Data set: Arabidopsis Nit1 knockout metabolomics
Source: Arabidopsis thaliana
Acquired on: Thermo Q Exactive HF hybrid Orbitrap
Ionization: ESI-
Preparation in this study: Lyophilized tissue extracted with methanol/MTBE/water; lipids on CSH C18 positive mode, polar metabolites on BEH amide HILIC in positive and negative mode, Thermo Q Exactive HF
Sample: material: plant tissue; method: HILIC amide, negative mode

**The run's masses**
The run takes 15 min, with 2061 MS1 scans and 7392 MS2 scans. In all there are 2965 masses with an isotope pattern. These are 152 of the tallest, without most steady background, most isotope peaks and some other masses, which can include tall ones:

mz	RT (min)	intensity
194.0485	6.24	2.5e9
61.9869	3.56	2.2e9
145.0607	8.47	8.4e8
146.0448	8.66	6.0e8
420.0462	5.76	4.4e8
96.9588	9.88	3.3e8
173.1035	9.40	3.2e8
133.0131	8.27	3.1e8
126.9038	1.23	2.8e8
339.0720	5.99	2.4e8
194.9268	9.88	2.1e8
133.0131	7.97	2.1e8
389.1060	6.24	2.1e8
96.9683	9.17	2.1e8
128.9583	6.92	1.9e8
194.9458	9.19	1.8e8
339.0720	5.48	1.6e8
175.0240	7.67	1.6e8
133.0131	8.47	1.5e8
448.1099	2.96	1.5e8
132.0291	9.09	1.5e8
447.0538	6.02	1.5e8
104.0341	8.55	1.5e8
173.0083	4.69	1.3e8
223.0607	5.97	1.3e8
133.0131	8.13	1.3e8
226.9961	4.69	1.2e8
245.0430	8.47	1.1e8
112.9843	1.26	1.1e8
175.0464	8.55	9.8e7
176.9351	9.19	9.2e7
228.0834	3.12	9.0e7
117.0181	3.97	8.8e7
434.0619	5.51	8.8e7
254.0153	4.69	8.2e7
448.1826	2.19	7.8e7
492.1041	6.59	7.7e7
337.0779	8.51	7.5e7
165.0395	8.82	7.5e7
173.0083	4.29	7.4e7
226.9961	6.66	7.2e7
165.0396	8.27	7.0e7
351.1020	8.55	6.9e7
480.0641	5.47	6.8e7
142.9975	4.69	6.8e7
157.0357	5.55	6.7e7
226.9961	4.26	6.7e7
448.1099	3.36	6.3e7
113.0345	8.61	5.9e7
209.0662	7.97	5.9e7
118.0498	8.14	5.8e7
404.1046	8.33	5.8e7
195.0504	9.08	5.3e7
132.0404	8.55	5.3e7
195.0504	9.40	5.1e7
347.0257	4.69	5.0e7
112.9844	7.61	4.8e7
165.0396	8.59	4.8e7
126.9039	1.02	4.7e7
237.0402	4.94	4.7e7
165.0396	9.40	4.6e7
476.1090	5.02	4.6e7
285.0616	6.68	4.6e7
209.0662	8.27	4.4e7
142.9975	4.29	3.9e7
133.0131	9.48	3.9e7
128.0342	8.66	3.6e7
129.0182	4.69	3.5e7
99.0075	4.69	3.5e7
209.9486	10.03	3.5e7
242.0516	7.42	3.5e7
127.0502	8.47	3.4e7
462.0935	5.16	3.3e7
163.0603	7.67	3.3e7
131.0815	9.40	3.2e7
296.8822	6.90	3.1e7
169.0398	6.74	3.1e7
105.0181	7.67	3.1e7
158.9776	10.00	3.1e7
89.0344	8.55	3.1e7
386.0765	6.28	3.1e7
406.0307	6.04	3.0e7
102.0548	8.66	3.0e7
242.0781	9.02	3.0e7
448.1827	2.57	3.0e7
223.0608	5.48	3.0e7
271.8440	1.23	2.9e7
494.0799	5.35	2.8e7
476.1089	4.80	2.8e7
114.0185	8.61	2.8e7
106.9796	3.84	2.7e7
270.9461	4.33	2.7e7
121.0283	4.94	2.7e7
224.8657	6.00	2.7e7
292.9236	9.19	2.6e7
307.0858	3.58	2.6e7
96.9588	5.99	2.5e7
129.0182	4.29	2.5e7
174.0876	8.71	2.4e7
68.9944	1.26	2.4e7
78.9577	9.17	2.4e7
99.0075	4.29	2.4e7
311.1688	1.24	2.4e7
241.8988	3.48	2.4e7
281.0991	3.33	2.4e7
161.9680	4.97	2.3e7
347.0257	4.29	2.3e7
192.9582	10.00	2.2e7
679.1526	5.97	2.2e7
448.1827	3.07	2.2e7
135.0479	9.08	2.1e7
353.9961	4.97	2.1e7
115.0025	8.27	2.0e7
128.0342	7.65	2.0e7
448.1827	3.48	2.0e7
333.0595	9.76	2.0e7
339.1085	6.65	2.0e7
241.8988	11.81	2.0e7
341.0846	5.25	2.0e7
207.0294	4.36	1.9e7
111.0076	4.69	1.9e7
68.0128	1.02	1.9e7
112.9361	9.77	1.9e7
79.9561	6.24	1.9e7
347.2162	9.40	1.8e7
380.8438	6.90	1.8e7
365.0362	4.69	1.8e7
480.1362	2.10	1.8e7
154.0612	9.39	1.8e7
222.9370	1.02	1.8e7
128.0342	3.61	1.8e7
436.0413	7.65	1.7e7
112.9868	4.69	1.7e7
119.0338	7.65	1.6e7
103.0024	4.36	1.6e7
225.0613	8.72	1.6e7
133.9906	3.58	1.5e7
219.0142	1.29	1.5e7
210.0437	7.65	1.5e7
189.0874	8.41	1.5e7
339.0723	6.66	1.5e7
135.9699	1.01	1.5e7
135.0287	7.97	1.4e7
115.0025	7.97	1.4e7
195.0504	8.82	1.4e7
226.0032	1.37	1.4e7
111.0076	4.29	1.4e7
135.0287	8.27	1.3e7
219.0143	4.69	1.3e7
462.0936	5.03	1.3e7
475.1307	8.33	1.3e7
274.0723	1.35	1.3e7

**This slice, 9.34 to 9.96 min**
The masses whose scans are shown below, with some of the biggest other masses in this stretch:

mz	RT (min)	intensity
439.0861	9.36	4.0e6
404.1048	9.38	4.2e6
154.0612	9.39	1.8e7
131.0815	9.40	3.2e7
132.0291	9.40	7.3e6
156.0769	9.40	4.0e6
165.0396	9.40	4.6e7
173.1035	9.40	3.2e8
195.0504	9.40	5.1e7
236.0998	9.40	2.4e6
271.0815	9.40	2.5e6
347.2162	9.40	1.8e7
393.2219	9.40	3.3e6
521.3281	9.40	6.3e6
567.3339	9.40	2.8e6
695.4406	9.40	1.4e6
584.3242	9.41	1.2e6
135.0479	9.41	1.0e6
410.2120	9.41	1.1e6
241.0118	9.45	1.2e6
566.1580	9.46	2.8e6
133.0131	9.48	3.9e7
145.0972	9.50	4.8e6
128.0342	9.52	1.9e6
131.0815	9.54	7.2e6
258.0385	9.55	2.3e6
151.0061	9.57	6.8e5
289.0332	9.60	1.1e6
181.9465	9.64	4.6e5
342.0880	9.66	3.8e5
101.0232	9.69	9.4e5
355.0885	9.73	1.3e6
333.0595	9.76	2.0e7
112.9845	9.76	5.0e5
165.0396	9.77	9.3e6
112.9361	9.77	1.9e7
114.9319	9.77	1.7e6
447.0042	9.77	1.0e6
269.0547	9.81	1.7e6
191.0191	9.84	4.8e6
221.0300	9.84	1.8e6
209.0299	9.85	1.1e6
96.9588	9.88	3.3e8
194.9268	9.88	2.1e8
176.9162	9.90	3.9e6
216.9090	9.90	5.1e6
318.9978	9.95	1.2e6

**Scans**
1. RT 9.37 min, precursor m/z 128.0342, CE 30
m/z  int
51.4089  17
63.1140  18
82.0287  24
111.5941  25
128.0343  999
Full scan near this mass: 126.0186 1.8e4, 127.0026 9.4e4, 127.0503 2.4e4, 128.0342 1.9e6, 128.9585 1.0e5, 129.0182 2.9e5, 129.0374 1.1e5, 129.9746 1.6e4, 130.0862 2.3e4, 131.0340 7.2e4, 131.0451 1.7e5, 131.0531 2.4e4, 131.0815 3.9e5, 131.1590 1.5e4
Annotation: The ion is C5H6NO3-. A better scan would help confirm this.

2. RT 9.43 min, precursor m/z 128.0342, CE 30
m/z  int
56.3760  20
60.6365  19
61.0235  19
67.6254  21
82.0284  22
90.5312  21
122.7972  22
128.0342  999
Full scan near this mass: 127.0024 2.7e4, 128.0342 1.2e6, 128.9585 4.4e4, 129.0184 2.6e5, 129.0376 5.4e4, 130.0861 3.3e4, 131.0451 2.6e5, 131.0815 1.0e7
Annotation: The ion is C5H6NO3-. A better scan would help confirm this.

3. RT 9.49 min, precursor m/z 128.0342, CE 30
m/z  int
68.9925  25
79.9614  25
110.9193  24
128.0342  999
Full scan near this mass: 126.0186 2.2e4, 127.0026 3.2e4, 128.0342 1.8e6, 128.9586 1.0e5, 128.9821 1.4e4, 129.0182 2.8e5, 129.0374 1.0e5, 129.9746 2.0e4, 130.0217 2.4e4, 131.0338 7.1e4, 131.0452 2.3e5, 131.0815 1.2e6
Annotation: Tentative composition C5H6NO3-. A better scan would help confirm this.

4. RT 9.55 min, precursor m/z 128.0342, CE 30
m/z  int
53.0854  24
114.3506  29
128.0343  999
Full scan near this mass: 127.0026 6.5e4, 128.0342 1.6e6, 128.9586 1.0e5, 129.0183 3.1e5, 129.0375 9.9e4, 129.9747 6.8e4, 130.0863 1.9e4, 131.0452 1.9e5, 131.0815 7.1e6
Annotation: Tentative composition C5H6NO3-. A better scan would help confirm this.

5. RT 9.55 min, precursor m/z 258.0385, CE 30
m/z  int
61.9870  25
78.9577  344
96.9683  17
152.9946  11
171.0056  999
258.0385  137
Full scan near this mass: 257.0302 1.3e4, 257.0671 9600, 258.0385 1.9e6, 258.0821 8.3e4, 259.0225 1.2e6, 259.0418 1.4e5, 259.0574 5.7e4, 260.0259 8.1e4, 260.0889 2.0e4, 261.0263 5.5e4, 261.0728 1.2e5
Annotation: [M-H]- of C6H14NO8P; best candidate, uncertain: glycero-3-phosphoserine, NC(COP(=O)(O)OCC(O)CO)C(=O)O. Class: Glycerophospholipids.
Possible structures for C6H14NO8P [M-H]- (probability): 0.64 glycero-3-phosphoserine, NC(COP(=O)(O)OCC(O)CO)C(=O)O; 0.05 NC(COP(=O)(O)OC(CO)CO)C(=O)O; 0.31 none of these
Fragment ions: 258.0385 precursor; 171.0056 C3H8O6P- loss of C3H5NO2; 78.9577 O3P- loss of C6H13NO5

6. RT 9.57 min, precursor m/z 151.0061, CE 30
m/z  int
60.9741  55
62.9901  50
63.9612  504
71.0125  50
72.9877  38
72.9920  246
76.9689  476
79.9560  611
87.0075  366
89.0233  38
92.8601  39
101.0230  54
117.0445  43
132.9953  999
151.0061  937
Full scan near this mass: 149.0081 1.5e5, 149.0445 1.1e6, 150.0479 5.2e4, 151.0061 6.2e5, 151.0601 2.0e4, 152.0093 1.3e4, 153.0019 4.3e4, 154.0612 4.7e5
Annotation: Tentative composition C4H7O4S-.
Fragment ions: 151.0061 precursor; 132.9953 C4H5O3S- loss of H2O; 101.0230 C4H5O3- loss of H2OS; 87.0075 C3H3O3- loss of CH4OS; 76.9689 CHO2S- loss of C3H6O2; 72.9920 C2HO3- loss of C2H6OS; 71.0125 C3H3O2- loss of CH4O2S; 62.9901 CH3OS- loss of C3H4O3; 60.9741 CHOS- loss of C3H6O3

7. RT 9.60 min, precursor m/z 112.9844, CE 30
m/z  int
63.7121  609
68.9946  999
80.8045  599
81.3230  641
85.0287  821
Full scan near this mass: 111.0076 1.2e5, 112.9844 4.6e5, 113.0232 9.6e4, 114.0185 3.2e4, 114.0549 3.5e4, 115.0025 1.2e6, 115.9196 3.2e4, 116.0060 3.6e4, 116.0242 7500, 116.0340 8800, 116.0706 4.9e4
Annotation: The ion is C2F3O2-. A better scan would help confirm this. Much of the strong signal is not assigned to this ion.

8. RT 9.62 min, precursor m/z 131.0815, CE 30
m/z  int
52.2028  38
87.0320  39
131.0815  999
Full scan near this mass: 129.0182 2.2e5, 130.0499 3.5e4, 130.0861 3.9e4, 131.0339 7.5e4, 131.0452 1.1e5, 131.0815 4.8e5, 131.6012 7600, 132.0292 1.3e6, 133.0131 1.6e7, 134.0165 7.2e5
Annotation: The ion is C5H11N2O2-. A better scan would help confirm this.

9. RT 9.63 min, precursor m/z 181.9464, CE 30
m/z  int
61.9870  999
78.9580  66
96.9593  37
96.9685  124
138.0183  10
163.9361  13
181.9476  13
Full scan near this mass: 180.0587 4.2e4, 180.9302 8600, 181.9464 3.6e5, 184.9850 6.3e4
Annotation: Likely inorganic or metal-containing ion.

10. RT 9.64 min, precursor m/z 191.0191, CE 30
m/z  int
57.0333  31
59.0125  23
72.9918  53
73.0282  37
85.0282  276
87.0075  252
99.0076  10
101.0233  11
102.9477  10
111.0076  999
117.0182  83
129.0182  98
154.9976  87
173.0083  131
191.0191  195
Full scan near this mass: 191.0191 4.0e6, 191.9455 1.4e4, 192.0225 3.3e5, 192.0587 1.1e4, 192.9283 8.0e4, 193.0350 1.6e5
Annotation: [M-H]- of C6H8O7; probably Citric acid, O=C(O)CC(O)(CC(=O)O)C(=O)O or a near isomer.
Possible structures for C6H8O7 [M-H]- (probability): 0.46 Citric acid, O=C(O)CC(O)(CC(=O)O)C(=O)O; 0.54 none of these
Fragment ions: 191.0191 precursor; 173.0083 C6H5O6- loss of H2O; 129.0182 C5H5O4- loss of CH2O3; 117.0182 C4H5O4- loss of C2H2O3; 111.0076 C5H3O3- loss of CH4O4; 87.0075 C3H3O3- loss of C3H4O4; 85.0282 C4H5O2- loss of C2H2O5; 72.9918 C2HO3- loss of C4H6O4

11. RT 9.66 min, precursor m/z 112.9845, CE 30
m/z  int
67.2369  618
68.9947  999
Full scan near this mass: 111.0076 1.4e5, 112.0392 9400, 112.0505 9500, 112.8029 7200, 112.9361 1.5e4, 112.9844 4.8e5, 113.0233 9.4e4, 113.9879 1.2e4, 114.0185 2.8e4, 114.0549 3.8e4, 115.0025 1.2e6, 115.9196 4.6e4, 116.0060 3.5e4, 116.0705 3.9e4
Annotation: Likely formula C2HF3O2 ([M-H]-, ion C2F3O2-). A better scan would help confirm this.
Possible structures for C2HF3O2 [M-H]- (probability): 0.27 Trifluoroacetic acid, O=C(O)C(F)(F)F; 0.05 2,2-difluoro-2-hydroxyacetyl fluoride, O=C(F)C(O)(F)F; 0.68 none of these
Fragment ions: 68.9947 CF3- loss of CO2

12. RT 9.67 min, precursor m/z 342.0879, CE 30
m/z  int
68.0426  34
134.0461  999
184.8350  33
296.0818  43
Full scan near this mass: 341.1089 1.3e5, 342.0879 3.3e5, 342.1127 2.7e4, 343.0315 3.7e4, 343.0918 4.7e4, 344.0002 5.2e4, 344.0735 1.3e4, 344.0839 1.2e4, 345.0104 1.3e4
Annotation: Tentative composition C12H16N5O5S-.
Fragment ions: 296.0818 C11H14N5O3S- loss of CH2O2; 134.0461 C5H4N5-

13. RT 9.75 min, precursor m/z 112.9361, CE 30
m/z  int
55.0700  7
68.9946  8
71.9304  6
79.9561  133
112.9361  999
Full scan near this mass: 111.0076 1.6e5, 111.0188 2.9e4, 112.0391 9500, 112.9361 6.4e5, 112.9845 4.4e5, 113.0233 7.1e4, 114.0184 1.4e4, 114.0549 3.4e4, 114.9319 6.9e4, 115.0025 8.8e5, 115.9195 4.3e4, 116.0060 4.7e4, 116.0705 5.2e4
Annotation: Likely inorganic or metal-containing ion.

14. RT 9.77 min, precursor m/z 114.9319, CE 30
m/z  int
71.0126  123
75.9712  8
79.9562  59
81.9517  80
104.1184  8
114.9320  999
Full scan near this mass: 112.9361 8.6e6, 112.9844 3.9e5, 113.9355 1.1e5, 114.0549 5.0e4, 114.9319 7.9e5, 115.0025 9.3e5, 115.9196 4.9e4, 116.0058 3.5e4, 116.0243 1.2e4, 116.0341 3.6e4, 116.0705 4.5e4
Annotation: Unassigned. The spectrum may be mixed.

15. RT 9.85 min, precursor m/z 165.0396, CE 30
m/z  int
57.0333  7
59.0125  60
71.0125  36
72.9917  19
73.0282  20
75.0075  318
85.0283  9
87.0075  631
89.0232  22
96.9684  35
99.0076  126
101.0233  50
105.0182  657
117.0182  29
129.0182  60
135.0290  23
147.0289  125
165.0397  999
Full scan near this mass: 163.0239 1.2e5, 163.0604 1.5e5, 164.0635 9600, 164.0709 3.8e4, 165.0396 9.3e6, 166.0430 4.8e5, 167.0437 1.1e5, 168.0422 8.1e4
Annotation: The ion is C5H9O6-.
Fragment ions: 165.0397 precursor; 147.0289 C5H7O5- loss of H2O; 129.0182 C5H5O4- loss of 2 H2O; 117.0182 C4H5O4- loss of CH4O2; 105.0182 C3H5O4- loss of C2H4O2; 101.0233 C4H5O3- loss of CH2O2 + H2O; 99.0076 C4H3O3-; 87.0075 C3H3O3- loss of C2H6O3; 75.0075 C2H3O3- loss of C3H6O3; 71.0125 C3H3O2- loss of C2H6O4; 59.0125 C2H3O2- loss of C3H6O4

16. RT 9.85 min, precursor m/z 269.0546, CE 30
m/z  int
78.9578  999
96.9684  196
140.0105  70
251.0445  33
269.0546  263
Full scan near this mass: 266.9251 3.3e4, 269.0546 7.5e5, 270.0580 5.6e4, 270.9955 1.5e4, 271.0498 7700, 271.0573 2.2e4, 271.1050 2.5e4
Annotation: Likely formula C7H15N2O7P ([M-H]-, ion C7H14N2O7P-).
Possible structures for C7H15N2O7P [M-H]- (probability): 0.18 NC(CCC(=O)NCCOP(=O)(O)O)C(=O)O (in silico); 0.82 none of these
Fragment ions: 269.0546 precursor; 140.0105 C2H7NO4P- loss of C5H7NO3; 96.9684 H2O4P- loss of C7H12N2O3; 78.9578 O3P- loss of C7H14N2O4

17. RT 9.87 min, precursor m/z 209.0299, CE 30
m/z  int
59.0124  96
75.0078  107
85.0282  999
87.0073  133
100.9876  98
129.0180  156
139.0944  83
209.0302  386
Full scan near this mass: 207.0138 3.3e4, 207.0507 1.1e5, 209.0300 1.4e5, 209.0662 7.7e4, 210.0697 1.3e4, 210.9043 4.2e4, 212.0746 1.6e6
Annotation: The ion is C6H9O8-.
Fragment ions: 209.0302 precursor; 129.0180 C5H5O4- loss of CH4O4; 100.9876 C3HO4- loss of C3H8O4; 87.0073 C3H3O3- loss of C3H6O5; 85.0282 C4H5O2- loss of C2H4O6; 75.0078 C2H3O3- loss of C4H6O5; 59.0124 C2H3O2- loss of C4H6O6

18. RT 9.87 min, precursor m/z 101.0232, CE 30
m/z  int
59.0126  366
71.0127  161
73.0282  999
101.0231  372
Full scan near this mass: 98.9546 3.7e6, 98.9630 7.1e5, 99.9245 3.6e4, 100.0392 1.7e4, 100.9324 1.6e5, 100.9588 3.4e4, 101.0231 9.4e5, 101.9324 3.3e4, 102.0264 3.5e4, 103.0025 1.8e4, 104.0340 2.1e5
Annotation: The ion is C4H5O3-.
Fragment ions: 101.0231 precursor; 73.0282 C3H5O2- loss of CO; 71.0127 C3H3O2- loss of CH2O; 59.0126 C2H3O2- loss of C2H2O

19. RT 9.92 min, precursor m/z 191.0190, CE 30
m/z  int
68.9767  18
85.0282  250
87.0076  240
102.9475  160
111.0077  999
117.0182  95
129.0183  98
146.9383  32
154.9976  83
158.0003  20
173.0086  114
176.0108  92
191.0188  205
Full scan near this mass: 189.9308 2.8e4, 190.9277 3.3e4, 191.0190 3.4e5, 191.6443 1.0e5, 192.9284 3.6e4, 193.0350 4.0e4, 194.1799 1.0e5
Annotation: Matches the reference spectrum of Citric acid. Formula C6H8O7, ion [M-H]-, structure C(=O)(O)C(O)(CC(=O)O)CC(=O)O.
Fragment ions: 191.0188 precursor; 173.0086 C6H5O6- loss of H2O; 129.0183 C5H5O4- loss of CH2O3; 111.0077 C5H3O3- loss of CH4O4; 87.0076 C3H3O3- loss of C3H4O4; 85.0282 C4H5O2- loss of C2H2O5

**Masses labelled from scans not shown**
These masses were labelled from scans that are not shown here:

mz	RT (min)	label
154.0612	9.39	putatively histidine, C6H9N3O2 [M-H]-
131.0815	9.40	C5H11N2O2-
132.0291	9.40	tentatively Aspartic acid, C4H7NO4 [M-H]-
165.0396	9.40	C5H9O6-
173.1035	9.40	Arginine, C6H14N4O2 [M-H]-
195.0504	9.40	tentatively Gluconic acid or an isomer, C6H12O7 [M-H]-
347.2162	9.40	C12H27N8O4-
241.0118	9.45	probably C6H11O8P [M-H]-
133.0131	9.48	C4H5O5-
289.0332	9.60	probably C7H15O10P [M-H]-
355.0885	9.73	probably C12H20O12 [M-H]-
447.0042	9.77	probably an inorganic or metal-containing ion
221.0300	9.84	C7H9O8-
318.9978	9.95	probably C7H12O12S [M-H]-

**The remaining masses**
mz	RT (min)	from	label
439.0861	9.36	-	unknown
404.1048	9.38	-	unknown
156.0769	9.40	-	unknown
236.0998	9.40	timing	probably [M+NO3]- of the molecule that gives 173.1035 (Arginine)
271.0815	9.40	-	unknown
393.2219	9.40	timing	probably [M+HCOO]- of the molecule that gives 347.2162 (C12H28N8O4)
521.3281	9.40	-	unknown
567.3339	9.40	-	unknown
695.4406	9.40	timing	probably [2M-H]- of the molecule that gives 347.2162 (C12H28N8O4)
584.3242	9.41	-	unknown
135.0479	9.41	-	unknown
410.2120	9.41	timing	probably [M+NO3]- of the molecule that gives 347.2162 (C12H28N8O4)
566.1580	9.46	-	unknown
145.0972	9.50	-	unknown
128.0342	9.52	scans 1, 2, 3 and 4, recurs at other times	probably C5H6NO3- (perhaps background, or a peak's tail)
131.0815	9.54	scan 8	probably C5H11N2O2-
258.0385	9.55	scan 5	tentatively glycero-3-phosphoserine, C6H14NO8P [M-H]-
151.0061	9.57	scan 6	tentatively C4H7O4S-
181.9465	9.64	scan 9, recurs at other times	probably an inorganic or metal-containing ion (perhaps background, or a peak's tail)
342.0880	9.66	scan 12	tentatively C12H16N5O5S-
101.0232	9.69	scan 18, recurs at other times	C4H5O3- (perhaps background, or a peak's tail)
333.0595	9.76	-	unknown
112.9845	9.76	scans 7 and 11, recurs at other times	probably C2HF3O2 [M-H]- (perhaps background, or a peak's tail)
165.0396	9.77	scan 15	C5H9O6-
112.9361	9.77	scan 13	probably an inorganic or metal-containing ion
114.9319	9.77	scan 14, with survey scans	probably an isotope peak of 112.9361
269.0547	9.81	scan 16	probably C7H15N2O7P [M-H]-
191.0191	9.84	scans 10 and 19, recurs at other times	likely Citric acid or an isomer, C6H8O7 [M-H]- (perhaps background, or a peak's tail)
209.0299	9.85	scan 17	C6H9O8-
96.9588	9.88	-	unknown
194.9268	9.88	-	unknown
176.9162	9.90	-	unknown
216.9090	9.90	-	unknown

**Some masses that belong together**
- At 9.40 min, 2 masses probably come from one molecule, Arginine (C6H14N4O2): 173.1035 [M-H]- and 236.0998 [M+NO3]-.
- At 9.40 min, 4 masses probably come from one molecule, C12H28N8O4: 347.2162 [M-H]-, 393.2219 [M+HCOO]-, 410.2120 [M+NO3]- and 695.4406 [2M-H]-.